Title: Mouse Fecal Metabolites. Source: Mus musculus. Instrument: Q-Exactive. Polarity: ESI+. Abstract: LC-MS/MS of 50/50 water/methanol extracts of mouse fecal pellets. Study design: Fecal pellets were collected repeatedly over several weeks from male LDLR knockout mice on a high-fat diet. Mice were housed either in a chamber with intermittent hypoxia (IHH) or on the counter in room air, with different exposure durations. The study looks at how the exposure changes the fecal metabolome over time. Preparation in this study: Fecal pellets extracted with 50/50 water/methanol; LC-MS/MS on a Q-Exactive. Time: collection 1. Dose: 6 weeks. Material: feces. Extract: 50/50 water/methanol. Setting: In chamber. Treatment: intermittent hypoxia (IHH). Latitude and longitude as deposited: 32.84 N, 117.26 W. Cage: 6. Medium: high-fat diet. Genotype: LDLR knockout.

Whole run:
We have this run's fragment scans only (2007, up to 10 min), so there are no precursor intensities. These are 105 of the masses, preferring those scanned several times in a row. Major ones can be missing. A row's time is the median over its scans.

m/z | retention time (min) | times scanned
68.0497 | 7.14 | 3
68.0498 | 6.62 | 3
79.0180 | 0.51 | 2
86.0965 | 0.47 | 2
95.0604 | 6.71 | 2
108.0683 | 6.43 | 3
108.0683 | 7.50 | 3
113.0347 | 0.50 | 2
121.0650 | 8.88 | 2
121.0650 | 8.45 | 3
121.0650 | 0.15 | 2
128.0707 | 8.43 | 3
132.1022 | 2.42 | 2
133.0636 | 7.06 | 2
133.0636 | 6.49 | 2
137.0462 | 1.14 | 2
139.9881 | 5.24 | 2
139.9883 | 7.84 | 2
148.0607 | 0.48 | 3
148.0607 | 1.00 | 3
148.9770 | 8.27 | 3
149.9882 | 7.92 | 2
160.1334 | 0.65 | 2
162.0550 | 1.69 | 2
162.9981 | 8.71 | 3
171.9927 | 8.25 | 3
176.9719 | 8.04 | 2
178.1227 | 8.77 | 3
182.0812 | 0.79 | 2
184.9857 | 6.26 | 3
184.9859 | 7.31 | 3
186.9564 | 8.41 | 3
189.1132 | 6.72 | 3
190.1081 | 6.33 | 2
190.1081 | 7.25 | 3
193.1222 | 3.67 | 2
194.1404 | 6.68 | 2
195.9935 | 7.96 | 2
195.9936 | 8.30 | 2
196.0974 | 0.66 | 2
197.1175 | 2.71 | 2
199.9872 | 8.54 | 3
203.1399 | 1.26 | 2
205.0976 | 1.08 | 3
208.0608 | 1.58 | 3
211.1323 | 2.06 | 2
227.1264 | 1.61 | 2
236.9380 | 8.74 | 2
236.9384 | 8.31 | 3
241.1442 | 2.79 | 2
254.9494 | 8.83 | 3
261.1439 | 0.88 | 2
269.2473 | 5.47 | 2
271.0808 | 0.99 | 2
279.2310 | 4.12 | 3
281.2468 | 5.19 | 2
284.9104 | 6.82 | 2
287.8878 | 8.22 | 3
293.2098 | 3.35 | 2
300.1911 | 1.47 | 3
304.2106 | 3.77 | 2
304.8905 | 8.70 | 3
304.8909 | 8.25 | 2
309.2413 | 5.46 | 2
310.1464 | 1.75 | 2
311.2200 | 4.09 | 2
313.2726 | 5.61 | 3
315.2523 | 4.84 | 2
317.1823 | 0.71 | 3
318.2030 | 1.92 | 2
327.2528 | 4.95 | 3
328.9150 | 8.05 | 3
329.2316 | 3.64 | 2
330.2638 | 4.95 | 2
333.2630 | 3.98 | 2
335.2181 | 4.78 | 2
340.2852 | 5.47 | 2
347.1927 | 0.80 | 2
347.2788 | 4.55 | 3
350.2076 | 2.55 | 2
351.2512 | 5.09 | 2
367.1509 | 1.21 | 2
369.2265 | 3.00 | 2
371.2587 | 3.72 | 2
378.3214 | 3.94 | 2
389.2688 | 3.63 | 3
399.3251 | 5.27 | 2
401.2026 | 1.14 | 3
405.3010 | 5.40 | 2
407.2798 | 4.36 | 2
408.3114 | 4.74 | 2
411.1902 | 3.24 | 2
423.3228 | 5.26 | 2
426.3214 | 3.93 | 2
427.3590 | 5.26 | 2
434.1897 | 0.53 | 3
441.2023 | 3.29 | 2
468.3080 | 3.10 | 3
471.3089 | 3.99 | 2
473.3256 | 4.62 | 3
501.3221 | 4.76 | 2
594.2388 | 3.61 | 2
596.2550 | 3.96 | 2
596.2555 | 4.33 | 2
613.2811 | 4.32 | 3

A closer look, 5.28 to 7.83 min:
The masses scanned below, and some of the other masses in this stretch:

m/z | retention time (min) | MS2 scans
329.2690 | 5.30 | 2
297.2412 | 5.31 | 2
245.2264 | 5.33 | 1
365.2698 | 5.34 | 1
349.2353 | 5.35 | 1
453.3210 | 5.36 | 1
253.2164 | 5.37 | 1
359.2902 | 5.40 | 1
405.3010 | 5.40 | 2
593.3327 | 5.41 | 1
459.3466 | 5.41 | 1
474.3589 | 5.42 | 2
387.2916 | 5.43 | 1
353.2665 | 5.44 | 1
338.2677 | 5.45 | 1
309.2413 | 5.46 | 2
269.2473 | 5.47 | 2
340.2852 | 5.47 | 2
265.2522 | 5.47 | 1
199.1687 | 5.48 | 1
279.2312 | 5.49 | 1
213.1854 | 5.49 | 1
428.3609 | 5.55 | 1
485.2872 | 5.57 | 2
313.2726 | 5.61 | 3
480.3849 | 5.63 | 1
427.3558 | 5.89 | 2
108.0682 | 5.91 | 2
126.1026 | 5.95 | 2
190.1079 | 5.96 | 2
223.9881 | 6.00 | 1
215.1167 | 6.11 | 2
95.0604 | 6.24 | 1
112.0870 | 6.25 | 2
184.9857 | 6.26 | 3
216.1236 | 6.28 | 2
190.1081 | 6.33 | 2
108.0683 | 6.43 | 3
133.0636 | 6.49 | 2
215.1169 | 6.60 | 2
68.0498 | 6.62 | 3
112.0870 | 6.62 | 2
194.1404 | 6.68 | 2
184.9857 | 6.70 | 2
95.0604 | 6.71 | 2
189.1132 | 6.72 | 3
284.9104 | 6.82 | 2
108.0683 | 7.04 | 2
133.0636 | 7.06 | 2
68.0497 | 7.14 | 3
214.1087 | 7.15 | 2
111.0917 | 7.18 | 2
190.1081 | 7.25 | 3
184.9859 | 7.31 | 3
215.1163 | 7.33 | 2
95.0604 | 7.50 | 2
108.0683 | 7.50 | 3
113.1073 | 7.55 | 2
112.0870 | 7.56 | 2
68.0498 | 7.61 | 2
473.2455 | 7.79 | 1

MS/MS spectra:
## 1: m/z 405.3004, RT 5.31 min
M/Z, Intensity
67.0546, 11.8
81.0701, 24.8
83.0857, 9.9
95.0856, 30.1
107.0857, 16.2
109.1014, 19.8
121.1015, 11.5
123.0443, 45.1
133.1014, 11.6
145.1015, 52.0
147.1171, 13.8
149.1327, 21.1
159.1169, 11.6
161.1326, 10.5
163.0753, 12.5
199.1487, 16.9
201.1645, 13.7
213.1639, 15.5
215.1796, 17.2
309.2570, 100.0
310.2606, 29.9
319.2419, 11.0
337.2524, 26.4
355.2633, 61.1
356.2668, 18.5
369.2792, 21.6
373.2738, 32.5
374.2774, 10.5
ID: Level 3: C25H40O4 | [M+H]+ | methyl (3alpha)-3-hydroxy-12-oxocholan-24-oate or isomer | C1C(=O)C2(C)C(C(C)CCC(=O)OC)CCC2C2CCC3CC(O)CCC3(C)C12. Belongs to Steroids and steroid derivatives.
Assigned peaks:
m/z 81.0701 C6H9+
m/z 95.0856 C7H11+
m/z 107.0857 C8H11+
m/z 109.1014 C8H13+
m/z 133.1014 C10H13+
m/z 145.1015 C11H13+
m/z 147.1171 C11H15+
m/z 149.1327 C11H17+
m/z 159.1169 C12H15+
m/z 161.1326 C12H17+
m/z 199.1487 C15H19+
m/z 201.1645 C15H21+
m/z 213.1639 C16H21+
m/z 215.1796 C16H23+
m/z 309.2570 C23H33+
m/z 319.2419 C24H31+
m/z 337.2524 C24H33O+
m/z 355.2633 C24H35O2+
m/z 369.2792 C25H37O2+
m/z 373.2738 C24H37O3+

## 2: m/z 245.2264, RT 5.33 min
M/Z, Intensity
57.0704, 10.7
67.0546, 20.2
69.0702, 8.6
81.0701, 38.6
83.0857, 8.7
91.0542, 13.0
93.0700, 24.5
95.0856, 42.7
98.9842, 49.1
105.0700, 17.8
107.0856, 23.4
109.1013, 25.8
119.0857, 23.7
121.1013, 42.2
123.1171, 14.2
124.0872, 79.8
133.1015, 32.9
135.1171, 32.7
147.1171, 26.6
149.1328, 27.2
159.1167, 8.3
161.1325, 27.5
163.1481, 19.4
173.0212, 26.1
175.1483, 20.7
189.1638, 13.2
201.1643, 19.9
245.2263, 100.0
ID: Best ion formula, uncertain: C18H29+.
Assigned peaks:
m/z 57.0704 C4H9+
m/z 67.0546 C5H7+
m/z 69.0702 C5H9+
m/z 81.0701 C6H9+
m/z 83.0857 C6H11+
m/z 91.0542 C7H7+
m/z 93.0700 C7H9+
m/z 95.0856 C7H11+
m/z 105.0700 C8H9+
m/z 107.0856 C8H11+
m/z 109.1013 C8H13+
m/z 119.0857 C9H11+
m/z 123.1171 C9H15+
m/z 133.1015 C10H13+
m/z 135.1171 C10H15+
m/z 147.1171 C11H15+
m/z 149.1328 C11H17+
m/z 159.1167 C12H15+
m/z 161.1325 C12H17+
m/z 163.1481 C12H19+
m/z 175.1483 C13H19+
m/z 189.1638 C14H21+
m/z 201.1643 C15H21+
m/z 245.2263 precursor

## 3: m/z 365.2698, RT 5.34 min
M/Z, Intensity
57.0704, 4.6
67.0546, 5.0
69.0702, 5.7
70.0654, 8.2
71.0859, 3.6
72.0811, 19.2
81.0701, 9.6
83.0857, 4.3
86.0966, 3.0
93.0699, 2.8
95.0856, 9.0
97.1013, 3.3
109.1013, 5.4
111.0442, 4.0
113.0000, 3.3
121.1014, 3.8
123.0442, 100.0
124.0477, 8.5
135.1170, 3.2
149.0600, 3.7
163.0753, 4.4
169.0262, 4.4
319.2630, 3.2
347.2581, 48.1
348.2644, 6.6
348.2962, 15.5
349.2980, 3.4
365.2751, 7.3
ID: Likely formula C22H36O4 ([M+H]+, ion C22H37O4+).
Assigned peaks:
m/z 57.0704 C4H9+
m/z 67.0546 C5H7+
m/z 69.0702 C5H9+
m/z 81.0701 C6H9+
m/z 83.0857 C6H11+
m/z 95.0856 C7H11+
m/z 109.1013 C8H13+
m/z 123.0442 C7H7O2+
m/z 163.0753 C10H11O2+
m/z 347.2581 C22H35O3+

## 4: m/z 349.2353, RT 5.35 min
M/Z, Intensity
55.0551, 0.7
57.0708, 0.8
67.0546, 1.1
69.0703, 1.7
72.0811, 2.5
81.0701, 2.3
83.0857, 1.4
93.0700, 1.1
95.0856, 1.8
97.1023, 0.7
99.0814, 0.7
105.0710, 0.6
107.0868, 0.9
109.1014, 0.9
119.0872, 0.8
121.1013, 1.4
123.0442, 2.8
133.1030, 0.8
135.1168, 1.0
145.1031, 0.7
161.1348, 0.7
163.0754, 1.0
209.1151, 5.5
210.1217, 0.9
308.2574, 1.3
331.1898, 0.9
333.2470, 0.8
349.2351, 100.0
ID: Composition C21H33O4+; not identified further. A better scan would help confirm this.
Assigned peaks:
m/z 55.0551 C4H7+
m/z 57.0708 C4H9+
m/z 67.0546 C5H7+
m/z 69.0703 C5H9+
m/z 81.0701 C6H9+
m/z 83.0857 C6H11+
m/z 93.0700 C7H9+
m/z 95.0856 C7H11+
m/z 97.1023 C7H13+
m/z 99.0814 C6H11O+
m/z 105.0710 C8H9+
m/z 107.0868 C8H11+
m/z 109.1014 C8H13+
m/z 123.0442 C7H7O2+
m/z 135.1168 C10H15+
m/z 163.0754 C10H11O2+
m/z 349.2351 precursor

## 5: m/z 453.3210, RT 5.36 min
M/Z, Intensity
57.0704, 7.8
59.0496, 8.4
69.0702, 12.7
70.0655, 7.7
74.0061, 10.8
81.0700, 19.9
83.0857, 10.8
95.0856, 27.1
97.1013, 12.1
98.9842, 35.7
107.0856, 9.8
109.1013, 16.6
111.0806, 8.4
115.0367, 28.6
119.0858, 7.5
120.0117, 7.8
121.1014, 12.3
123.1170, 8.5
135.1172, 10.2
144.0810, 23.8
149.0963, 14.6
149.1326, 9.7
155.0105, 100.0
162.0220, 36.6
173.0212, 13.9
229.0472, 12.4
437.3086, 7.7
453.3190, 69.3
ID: Best ion formula, uncertain: C24H46NaO6+. A better scan would help confirm this.
Assigned peaks:
m/z 57.0704 C4H9+
m/z 59.0496 C3H7O+
m/z 69.0702 C5H9+
m/z 81.0700 C6H9+
m/z 83.0857 C6H11+
m/z 95.0856 C7H11+
m/z 97.1013 C7H13+
m/z 107.0856 C8H11+
m/z 109.1013 C8H13+
m/z 111.0806 C7H11O+
m/z 115.0367 C3H8NaO3+
m/z 119.0858 C9H11+
m/z 123.1170 C9H15+
m/z 135.1172 C10H15+
m/z 149.0963 C10H13O+
m/z 149.1326 C11H17+
m/z 453.3190 precursor

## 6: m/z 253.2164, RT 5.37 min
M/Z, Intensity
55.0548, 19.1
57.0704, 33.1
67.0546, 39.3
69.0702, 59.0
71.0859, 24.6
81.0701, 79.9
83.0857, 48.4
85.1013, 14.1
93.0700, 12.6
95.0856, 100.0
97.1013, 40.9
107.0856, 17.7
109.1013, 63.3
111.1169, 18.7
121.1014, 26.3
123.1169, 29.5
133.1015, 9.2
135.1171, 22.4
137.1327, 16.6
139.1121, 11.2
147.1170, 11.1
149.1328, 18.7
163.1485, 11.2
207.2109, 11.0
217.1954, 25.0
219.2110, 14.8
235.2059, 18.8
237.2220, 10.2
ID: Composition C16H29O2+; not identified further. Class: Fatty Acyls.
Assigned peaks:
m/z 55.0548 C4H7+
m/z 57.0704 C4H9+
m/z 67.0546 C5H7+
m/z 69.0702 C5H9+
m/z 71.0859 C5H11+
m/z 81.0701 C6H9+
m/z 83.0857 C6H11+
m/z 85.1013 C6H13+
m/z 93.0700 C7H9+
m/z 95.0856 C7H11+
m/z 97.1013 C7H13+
m/z 107.0856 C8H11+
m/z 109.1013 C8H13+
m/z 111.1169 C8H15+
m/z 123.1169 C9H15+
m/z 133.1015 C10H13+
m/z 135.1171 C10H15+
m/z 137.1327 C10H17+
m/z 139.1121 C9H15O+
m/z 149.1328 C11H17+
m/z 163.1485 C12H19+
m/z 207.2109 C15H27+
m/z 217.1954 C16H25+
m/z 235.2059 C16H27O+

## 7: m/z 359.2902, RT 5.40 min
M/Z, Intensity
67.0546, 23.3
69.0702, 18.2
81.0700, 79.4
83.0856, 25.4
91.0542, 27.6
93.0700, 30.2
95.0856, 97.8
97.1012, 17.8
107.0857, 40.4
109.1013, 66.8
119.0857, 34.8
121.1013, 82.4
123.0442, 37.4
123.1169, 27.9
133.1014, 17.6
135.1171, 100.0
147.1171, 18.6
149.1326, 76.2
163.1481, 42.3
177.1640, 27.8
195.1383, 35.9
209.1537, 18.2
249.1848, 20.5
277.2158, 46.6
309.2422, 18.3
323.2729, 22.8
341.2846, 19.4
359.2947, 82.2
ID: [M+H-H2O]+ of C24H40O3; best candidate, uncertain: Lithocholic acid, CC(CCC(=O)O)C1CCC2C3CCC4CC(O)CCC4(C)C3CCC12C. Class: Steroids and steroid derivatives.
Assigned peaks:
m/z 67.0546 C5H7+
m/z 69.0702 C5H9+
m/z 81.0700 C6H9+
m/z 83.0856 C6H11+
m/z 91.0542 C7H7+
m/z 93.0700 C7H9+
m/z 95.0856 C7H11+
m/z 97.1012 C7H13+
m/z 107.0857 C8H11+
m/z 109.1013 C8H13+
m/z 119.0857 C9H11+
m/z 123.0442 C7H7O2+
m/z 123.1169 C9H15+
m/z 133.1014 C10H13+
m/z 135.1171 C10H15+
m/z 147.1171 C11H15+
m/z 149.1326 C11H17+
m/z 163.1481 C12H19+
m/z 177.1640 C13H21+
m/z 195.1383 C12H19O2+
m/z 209.1537 C13H21O2+
m/z 249.1848 C16H25O2+
m/z 277.2158 C18H29O2+
m/z 323.2729 C24H35+
m/z 341.2846 C24H37O+
m/z 359.2947 precursor
Possible structures for C24H40O3 [M+H-H2O]+ (probability):
Lithocholic acid, CC(CCC(=O)O)C1CCC2C3CCC4CC(O)CCC4(C)C3CCC12C 0.60
CC(CCC(=O)O)C1CCC2C3CCC4CCCC(O)C4(C)C3CCC12C 0.04
7alpha-Hydroxy-5beta-cholan-24-oic Acid, CC(CCC(=O)O)C1CCC2C3C(O)CC4CCCCC4(C)C3CCC12C 0.03
none of these 0.33

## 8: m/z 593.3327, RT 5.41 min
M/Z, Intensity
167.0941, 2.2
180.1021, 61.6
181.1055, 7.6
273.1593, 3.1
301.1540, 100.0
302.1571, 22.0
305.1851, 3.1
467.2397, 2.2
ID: Composition C33H45N4O6+; not identified further. Class: Tetrapyrroles and derivatives.
Assigned peaks:
m/z 180.1021 C10H14NO2+
m/z 301.1540 C17H21N2O3+

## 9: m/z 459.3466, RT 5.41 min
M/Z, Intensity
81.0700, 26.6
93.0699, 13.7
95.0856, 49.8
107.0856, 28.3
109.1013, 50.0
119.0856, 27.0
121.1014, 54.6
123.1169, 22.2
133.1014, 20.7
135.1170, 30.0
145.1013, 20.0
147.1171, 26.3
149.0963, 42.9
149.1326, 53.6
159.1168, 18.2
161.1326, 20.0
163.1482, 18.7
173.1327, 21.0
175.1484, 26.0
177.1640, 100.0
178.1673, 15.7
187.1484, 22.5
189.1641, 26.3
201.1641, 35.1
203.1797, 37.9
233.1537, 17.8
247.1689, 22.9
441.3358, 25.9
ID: Likely formula C29H46O4 ([M+H]+, ion C29H47O4+). Class: Prenol lipids.
Assigned peaks:
m/z 81.0700 C6H9+
m/z 93.0699 C7H9+
m/z 95.0856 C7H11+
m/z 107.0856 C8H11+
m/z 109.1013 C8H13+
m/z 119.0856 C9H11+
m/z 123.1169 C9H15+
m/z 133.1014 C10H13+
m/z 135.1170 C10H15+
m/z 145.1013 C11H13+
m/z 147.1171 C11H15+
m/z 149.0963 C10H13O+
m/z 149.1326 C11H17+
m/z 159.1168 C12H15+
m/z 161.1326 C12H17+
m/z 163.1482 C12H19+
m/z 173.1327 C13H17+
m/z 175.1484 C13H19+
m/z 177.1640 C13H21+
m/z 187.1484 C14H19+
m/z 189.1641 C14H21+
m/z 201.1641 C15H21+
m/z 203.1797 C15H23+
m/z 233.1537 C15H21O2+
m/z 247.1689 C16H23O2+
m/z 441.3358 C29H45O3+

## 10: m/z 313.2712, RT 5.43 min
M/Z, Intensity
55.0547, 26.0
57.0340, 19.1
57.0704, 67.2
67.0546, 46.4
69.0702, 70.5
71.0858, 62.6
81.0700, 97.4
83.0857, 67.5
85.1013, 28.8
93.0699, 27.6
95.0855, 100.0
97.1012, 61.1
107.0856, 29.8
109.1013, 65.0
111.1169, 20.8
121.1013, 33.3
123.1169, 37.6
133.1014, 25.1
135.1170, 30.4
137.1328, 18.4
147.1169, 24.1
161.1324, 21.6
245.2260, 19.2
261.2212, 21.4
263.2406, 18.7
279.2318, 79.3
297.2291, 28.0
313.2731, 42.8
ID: Composition C19H37O3+; not identified further. Class: Fatty Acyls.
Assigned peaks:
m/z 55.0547 C4H7+
m/z 57.0340 C3H5O+
m/z 57.0704 C4H9+
m/z 67.0546 C5H7+
m/z 69.0702 C5H9+
m/z 71.0858 C5H11+
m/z 81.0700 C6H9+
m/z 83.0857 C6H11+
m/z 85.1013 C6H13+
m/z 93.0699 C7H9+
m/z 95.0855 C7H11+
m/z 97.1012 C7H13+
m/z 107.0856 C8H11+
m/z 109.1013 C8H13+
m/z 111.1169 C8H15+
m/z 123.1169 C9H15+
m/z 133.1014 C10H13+
m/z 135.1170 C10H15+
m/z 137.1328 C10H17+
m/z 147.1169 C11H15+
m/z 161.1324 C12H17+
m/z 245.2260 C18H29+
m/z 261.2212 C18H29O+
m/z 279.2318 C18H31O2+
m/z 313.2731 precursor

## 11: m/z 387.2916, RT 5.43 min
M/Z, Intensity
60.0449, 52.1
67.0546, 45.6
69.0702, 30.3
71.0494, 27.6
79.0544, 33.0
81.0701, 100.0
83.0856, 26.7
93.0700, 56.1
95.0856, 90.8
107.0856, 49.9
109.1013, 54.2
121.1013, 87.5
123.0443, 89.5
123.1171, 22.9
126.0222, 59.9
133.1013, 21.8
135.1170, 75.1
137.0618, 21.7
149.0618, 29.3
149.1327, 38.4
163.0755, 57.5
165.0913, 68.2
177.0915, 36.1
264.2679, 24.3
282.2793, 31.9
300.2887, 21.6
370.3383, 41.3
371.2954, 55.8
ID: Composition C25H39O3+; not identified further.
Assigned peaks:
m/z 67.0546 C5H7+
m/z 69.0702 C5H9+
m/z 71.0494 C4H7O+
m/z 79.0544 C6H7+
m/z 81.0701 C6H9+
m/z 83.0856 C6H11+
m/z 93.0700 C7H9+
m/z 95.0856 C7H11+
m/z 107.0856 C8H11+
m/z 109.1013 C8H13+
m/z 123.0443 C7H7O2+
m/z 123.1171 C9H15+
m/z 133.1013 C10H13+
m/z 135.1170 C10H15+
m/z 149.1327 C11H17+
m/z 163.0755 C10H11O2+
m/z 165.0913 C10H13O2+
m/z 177.0915 C11H13O2+

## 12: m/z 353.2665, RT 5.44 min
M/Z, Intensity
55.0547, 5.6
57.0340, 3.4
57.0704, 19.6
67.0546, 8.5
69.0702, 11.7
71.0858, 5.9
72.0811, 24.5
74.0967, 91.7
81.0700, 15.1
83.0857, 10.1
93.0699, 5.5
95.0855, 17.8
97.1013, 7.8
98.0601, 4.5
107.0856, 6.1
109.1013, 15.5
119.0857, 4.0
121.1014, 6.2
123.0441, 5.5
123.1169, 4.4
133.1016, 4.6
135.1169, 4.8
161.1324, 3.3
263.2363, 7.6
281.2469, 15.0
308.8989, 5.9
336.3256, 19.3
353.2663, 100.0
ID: Small ions: 135.1169 C10H15+, 109.1013 C8H13+, 107.0856 C8H11+, 97.1013 C7H13+, 95.0855 C7H11+, 93.0699 C7H9+, 83.0857 C6H11+, 81.0700 C6H9+, 74.0967 C4H12N+, 72.0811 C4H10N+, 71.0858 C5H11+, 69.0702 C5H9+, 67.0546 C5H7+, 57.0704 C4H9+, 55.0547 C4H7+.

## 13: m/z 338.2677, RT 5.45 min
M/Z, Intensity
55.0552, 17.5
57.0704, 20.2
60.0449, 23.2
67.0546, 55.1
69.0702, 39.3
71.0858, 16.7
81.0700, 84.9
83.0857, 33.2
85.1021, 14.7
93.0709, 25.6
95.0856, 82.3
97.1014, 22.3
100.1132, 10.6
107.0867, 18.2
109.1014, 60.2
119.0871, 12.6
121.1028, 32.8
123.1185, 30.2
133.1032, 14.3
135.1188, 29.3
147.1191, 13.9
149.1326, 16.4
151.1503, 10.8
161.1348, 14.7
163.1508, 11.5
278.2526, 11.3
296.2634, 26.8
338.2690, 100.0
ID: Composition C20H36NO3+; not identified further.
Assigned peaks:
m/z 55.0552 C4H7+
m/z 57.0704 C4H9+
m/z 60.0449 C2H6NO+
m/z 67.0546 C5H7+
m/z 69.0702 C5H9+
m/z 71.0858 C5H11+
m/z 81.0700 C6H9+
m/z 83.0857 C6H11+
m/z 85.1021 C6H13+
m/z 93.0709 C7H9+
m/z 95.0856 C7H11+
m/z 97.1014 C7H13+
m/z 100.1132 C6H14N+
m/z 107.0867 C8H11+
m/z 109.1014 C8H13+
m/z 149.1326 C11H17+
m/z 338.2690 precursor

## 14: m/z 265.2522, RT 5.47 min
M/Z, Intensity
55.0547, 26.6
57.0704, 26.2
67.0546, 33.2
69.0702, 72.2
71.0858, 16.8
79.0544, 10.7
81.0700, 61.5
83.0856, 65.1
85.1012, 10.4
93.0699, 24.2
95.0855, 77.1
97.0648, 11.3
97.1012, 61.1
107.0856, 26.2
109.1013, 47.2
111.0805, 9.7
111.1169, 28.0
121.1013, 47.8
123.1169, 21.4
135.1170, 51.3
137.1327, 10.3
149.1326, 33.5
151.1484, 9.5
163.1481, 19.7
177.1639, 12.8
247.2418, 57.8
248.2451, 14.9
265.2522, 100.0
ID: Composition C18H33O+; not identified further. Class: Fatty Acyls.
Assigned peaks:
m/z 55.0547 C4H7+
m/z 57.0704 C4H9+
m/z 67.0546 C5H7+
m/z 69.0702 C5H9+
m/z 71.0858 C5H11+
m/z 79.0544 C6H7+
m/z 81.0700 C6H9+
m/z 83.0856 C6H11+
m/z 85.1012 C6H13+
m/z 93.0699 C7H9+
m/z 95.0855 C7H11+
m/z 97.0648 C6H9O+
m/z 97.1012 C7H13+
m/z 107.0856 C8H11+
m/z 109.1013 C8H13+
m/z 111.0805 C7H11O+
m/z 111.1169 C8H15+
m/z 123.1169 C9H15+
m/z 135.1170 C10H15+
m/z 137.1327 C10H17+
m/z 149.1326 C11H17+
m/z 151.1484 C11H19+
m/z 163.1481 C12H19+
m/z 177.1639 C13H21+
m/z 247.2418 C18H31+
m/z 265.2522 precursor

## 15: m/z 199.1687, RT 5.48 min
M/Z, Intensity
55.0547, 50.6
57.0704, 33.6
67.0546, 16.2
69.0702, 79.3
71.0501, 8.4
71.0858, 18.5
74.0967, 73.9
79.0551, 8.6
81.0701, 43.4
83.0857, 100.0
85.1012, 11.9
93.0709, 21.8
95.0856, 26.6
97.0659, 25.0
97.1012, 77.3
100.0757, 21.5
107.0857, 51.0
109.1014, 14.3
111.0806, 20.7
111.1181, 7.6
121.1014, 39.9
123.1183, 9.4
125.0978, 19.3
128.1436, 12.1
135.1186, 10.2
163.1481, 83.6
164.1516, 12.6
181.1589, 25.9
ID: Composition C12H23O2+; not identified further.
Assigned peaks:
m/z 55.0547 C4H7+
m/z 57.0704 C4H9+
m/z 67.0546 C5H7+
m/z 69.0702 C5H9+
m/z 71.0501 C4H7O+
m/z 71.0858 C5H11+
m/z 79.0551 C6H7+
m/z 81.0701 C6H9+
m/z 83.0857 C6H11+
m/z 85.1012 C6H13+
m/z 93.0709 C7H9+
m/z 95.0856 C7H11+
m/z 97.0659 C6H9O+
m/z 97.1012 C7H13+
m/z 107.0857 C8H11+
m/z 109.1014 C8H13+
m/z 111.0806 C7H11O+
m/z 111.1181 C8H15+
m/z 123.1183 C9H15+
m/z 163.1481 C12H19+
m/z 181.1589 C12H21O+

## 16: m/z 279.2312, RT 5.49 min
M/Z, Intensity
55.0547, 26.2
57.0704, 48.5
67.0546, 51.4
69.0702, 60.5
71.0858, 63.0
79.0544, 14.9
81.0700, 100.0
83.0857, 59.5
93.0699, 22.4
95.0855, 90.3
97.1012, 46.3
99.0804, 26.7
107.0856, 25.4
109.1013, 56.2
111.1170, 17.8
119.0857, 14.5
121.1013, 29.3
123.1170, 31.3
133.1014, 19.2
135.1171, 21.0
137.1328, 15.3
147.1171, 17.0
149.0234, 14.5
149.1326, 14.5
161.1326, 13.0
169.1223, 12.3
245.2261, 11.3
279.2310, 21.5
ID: Composition C18H31O2+; not identified further. Class: Fatty Acyls.
Assigned peaks:
m/z 55.0547 C4H7+
m/z 57.0704 C4H9+
m/z 67.0546 C5H7+
m/z 69.0702 C5H9+
m/z 71.0858 C5H11+
m/z 79.0544 C6H7+
m/z 81.0700 C6H9+
m/z 83.0857 C6H11+
m/z 93.0699 C7H9+
m/z 95.0855 C7H11+
m/z 97.1012 C7H13+
m/z 99.0804 C6H11O+
m/z 107.0856 C8H11+
m/z 109.1013 C8H13+
m/z 111.1170 C8H15+
m/z 119.0857 C9H11+
m/z 123.1170 C9H15+
m/z 133.1014 C10H13+
m/z 135.1171 C10H15+
m/z 137.1328 C10H17+
m/z 147.1171 C11H15+
m/z 149.1326 C11H17+
m/z 161.1326 C12H17+
m/z 169.1223 C10H17O2+
m/z 279.2310 precursor

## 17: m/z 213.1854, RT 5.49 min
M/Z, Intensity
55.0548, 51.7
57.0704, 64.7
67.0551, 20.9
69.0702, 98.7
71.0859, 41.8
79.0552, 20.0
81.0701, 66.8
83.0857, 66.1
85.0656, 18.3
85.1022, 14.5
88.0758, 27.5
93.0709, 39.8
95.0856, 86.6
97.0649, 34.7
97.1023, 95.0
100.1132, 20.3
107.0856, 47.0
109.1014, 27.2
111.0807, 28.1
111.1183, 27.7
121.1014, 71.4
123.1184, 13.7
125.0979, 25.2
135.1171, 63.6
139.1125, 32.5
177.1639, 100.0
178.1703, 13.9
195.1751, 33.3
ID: Composition C13H25O2+; not identified further.
Assigned peaks:
m/z 55.0548 C4H7+
m/z 57.0704 C4H9+
m/z 67.0551 C5H7+
m/z 69.0702 C5H9+
m/z 71.0859 C5H11+
m/z 79.0552 C6H7+
m/z 81.0701 C6H9+
m/z 83.0857 C6H11+
m/z 85.0656 C5H9O+
m/z 85.1022 C6H13+
m/z 93.0709 C7H9+
m/z 95.0856 C7H11+
m/z 97.0649 C6H9O+
m/z 97.1023 C7H13+
m/z 107.0856 C8H11+
m/z 109.1014 C8H13+
m/z 111.0807 C7H11O+
m/z 111.1183 C8H15+
m/z 123.1184 C9H15+
m/z 135.1171 C10H15+
m/z 139.1125 C9H15O+
m/z 177.1639 C13H21+
m/z 195.1751 C13H23O+
Possible structures (probability):
13-Hydroxytridecanoic acid, O=C(O)CCCCCCCCCCCCO as [M+H-H2O]+ 0.04
delta-Tridecalactone, CCCCCCCCC1CCCC(=O)O1 as [M+H]+ 0.04
8-hydroxytridecanoic acid, CCCCCC(O)CCCCCCC(=O)O as [M+H-H2O]+ 0.03
none of these 0.89

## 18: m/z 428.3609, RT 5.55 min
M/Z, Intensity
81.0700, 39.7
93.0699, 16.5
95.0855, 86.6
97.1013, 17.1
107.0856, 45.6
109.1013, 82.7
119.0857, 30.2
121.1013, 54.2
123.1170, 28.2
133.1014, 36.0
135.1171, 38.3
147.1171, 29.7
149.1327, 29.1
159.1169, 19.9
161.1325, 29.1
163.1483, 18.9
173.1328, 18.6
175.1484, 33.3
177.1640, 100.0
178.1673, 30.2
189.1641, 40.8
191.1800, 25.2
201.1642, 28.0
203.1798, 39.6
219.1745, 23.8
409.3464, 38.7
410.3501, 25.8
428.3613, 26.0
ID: Composition C29H47O2+; not identified further. What was isolated is the M+1 isotope of that ion.

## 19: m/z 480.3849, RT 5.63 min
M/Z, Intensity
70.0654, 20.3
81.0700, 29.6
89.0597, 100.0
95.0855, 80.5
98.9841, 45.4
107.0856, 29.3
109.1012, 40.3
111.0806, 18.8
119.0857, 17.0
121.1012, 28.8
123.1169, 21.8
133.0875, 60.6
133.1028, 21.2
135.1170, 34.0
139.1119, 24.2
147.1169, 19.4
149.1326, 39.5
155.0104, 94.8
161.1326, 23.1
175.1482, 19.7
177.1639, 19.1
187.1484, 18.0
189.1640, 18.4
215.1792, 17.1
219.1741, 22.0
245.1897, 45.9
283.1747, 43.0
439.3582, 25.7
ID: Best ion formula, uncertain: C32H50NO2+.
Assigned peaks:
m/z 70.0654 C4H8N+
m/z 81.0700 C6H9+
m/z 95.0855 C7H11+
m/z 107.0856 C8H11+
m/z 109.1012 C8H13+
m/z 111.0806 C7H11O+
m/z 119.0857 C9H11+
m/z 123.1169 C9H15+
m/z 135.1170 C10H15+
m/z 139.1119 C9H15O+
m/z 147.1169 C11H15+
m/z 149.1326 C11H17+
m/z 161.1326 C12H17+
m/z 175.1482 C13H19+
m/z 177.1639 C13H21+
m/z 187.1484 C14H19+
m/z 189.1640 C14H21+
m/z 215.1792 C16H23+
m/z 219.1741 C15H23O+
m/z 245.1897 C17H25O+
m/z 439.3582 C30H47O2+

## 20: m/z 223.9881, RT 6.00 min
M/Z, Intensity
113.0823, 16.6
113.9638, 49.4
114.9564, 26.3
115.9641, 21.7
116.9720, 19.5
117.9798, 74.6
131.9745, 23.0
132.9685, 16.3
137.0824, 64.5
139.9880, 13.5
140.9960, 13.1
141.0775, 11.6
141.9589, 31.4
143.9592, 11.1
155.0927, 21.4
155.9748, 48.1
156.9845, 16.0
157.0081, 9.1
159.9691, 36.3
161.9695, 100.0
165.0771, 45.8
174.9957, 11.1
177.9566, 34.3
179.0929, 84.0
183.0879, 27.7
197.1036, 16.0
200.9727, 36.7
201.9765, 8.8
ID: Likely inorganic or metal-containing ion.

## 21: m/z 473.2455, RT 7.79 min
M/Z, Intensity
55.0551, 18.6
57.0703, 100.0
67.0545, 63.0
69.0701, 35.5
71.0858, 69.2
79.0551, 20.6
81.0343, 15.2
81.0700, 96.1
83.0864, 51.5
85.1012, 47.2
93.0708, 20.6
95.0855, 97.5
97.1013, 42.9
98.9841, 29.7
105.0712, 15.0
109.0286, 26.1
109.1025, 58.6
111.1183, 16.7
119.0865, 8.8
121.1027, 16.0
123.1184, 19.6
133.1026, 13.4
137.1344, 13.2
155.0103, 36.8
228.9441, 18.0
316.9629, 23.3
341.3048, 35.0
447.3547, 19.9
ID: Small ions: 119.0865 C9H11+, 111.1183 C8H15+, 109.1025 C8H13+, 97.1013 C7H13+, 95.0855 C7H11+, 93.0708 C7H9+, 85.1012 C6H13+, 83.0864 C6H11+, 81.0700 C6H9+, 79.0551 C6H7+, 71.0858 C5H11+, 69.0701 C5H9+, 67.0545 C5H7+, 57.0703 C4H9+, 55.0551 C4H7+. Formula candidates: C27H38O5P+, score 0.11.

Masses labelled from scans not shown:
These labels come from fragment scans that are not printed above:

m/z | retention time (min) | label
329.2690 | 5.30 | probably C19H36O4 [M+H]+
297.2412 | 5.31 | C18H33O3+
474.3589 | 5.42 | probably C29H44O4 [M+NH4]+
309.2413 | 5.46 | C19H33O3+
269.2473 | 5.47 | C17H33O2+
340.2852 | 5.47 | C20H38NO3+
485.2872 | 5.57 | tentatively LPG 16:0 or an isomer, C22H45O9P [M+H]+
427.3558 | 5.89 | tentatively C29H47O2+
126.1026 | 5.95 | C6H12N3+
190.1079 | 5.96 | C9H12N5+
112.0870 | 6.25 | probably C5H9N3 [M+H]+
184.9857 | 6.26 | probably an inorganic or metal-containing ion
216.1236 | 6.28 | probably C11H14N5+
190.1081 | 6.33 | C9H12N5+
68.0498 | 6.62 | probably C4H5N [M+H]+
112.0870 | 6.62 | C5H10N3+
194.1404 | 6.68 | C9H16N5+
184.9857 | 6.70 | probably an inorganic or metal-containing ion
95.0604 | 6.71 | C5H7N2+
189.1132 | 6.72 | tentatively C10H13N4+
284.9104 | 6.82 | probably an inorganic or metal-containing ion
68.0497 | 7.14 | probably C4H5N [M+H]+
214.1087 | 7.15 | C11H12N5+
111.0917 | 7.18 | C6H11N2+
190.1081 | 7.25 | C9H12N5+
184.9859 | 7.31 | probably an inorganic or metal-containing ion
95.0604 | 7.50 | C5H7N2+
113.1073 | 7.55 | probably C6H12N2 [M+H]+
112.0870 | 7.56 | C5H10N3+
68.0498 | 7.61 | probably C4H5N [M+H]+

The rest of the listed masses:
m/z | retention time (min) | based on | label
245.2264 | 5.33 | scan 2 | tentatively C18H29+
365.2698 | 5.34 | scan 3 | probably C22H36O4 [M+H]+
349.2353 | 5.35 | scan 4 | probably C21H33O4+
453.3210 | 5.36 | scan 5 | tentatively C24H46NaO6+
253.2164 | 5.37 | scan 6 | C16H29O2+
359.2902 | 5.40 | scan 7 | tentatively Lithocholic acid, C24H40O3 [M+H-H2O]+
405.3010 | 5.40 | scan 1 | tentatively methyl (3alpha)-3-hydroxy-12-oxocholan-24-oate or an isomer, C25H40O4 [M+H]+
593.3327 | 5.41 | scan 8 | C33H45N4O6+
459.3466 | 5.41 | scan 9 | probably C29H46O4 [M+H]+
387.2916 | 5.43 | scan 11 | C25H39O3+
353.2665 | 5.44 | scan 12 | unknown
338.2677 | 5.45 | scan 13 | C20H36NO3+
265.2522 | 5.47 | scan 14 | C18H33O+
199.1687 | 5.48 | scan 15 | C12H23O2+
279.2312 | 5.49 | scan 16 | C18H31O2+
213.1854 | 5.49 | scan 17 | C13H25O2+
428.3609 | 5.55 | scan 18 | perhaps an isotope peak of C29H47O2+
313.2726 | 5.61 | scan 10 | C19H37O3+
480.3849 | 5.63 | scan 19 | tentatively C32H50NO2+
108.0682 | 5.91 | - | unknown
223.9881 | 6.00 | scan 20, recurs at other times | probably an inorganic or metal-containing ion (perhaps background, or a peak's tail)
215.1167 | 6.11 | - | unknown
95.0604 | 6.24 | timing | probably [M+H-NH3]+ of the molecule that gives 112.0870 (C5H9N3)
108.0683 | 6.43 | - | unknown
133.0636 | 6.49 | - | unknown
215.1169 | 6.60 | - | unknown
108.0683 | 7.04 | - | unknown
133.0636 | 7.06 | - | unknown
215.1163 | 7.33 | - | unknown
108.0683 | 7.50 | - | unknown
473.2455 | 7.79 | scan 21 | unknown

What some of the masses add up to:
- At 6.25 min, 2 masses probably come from one molecule, C5H9N3: 112.0870 [M+H]+ and 95.0604 [M+H-NH3]+.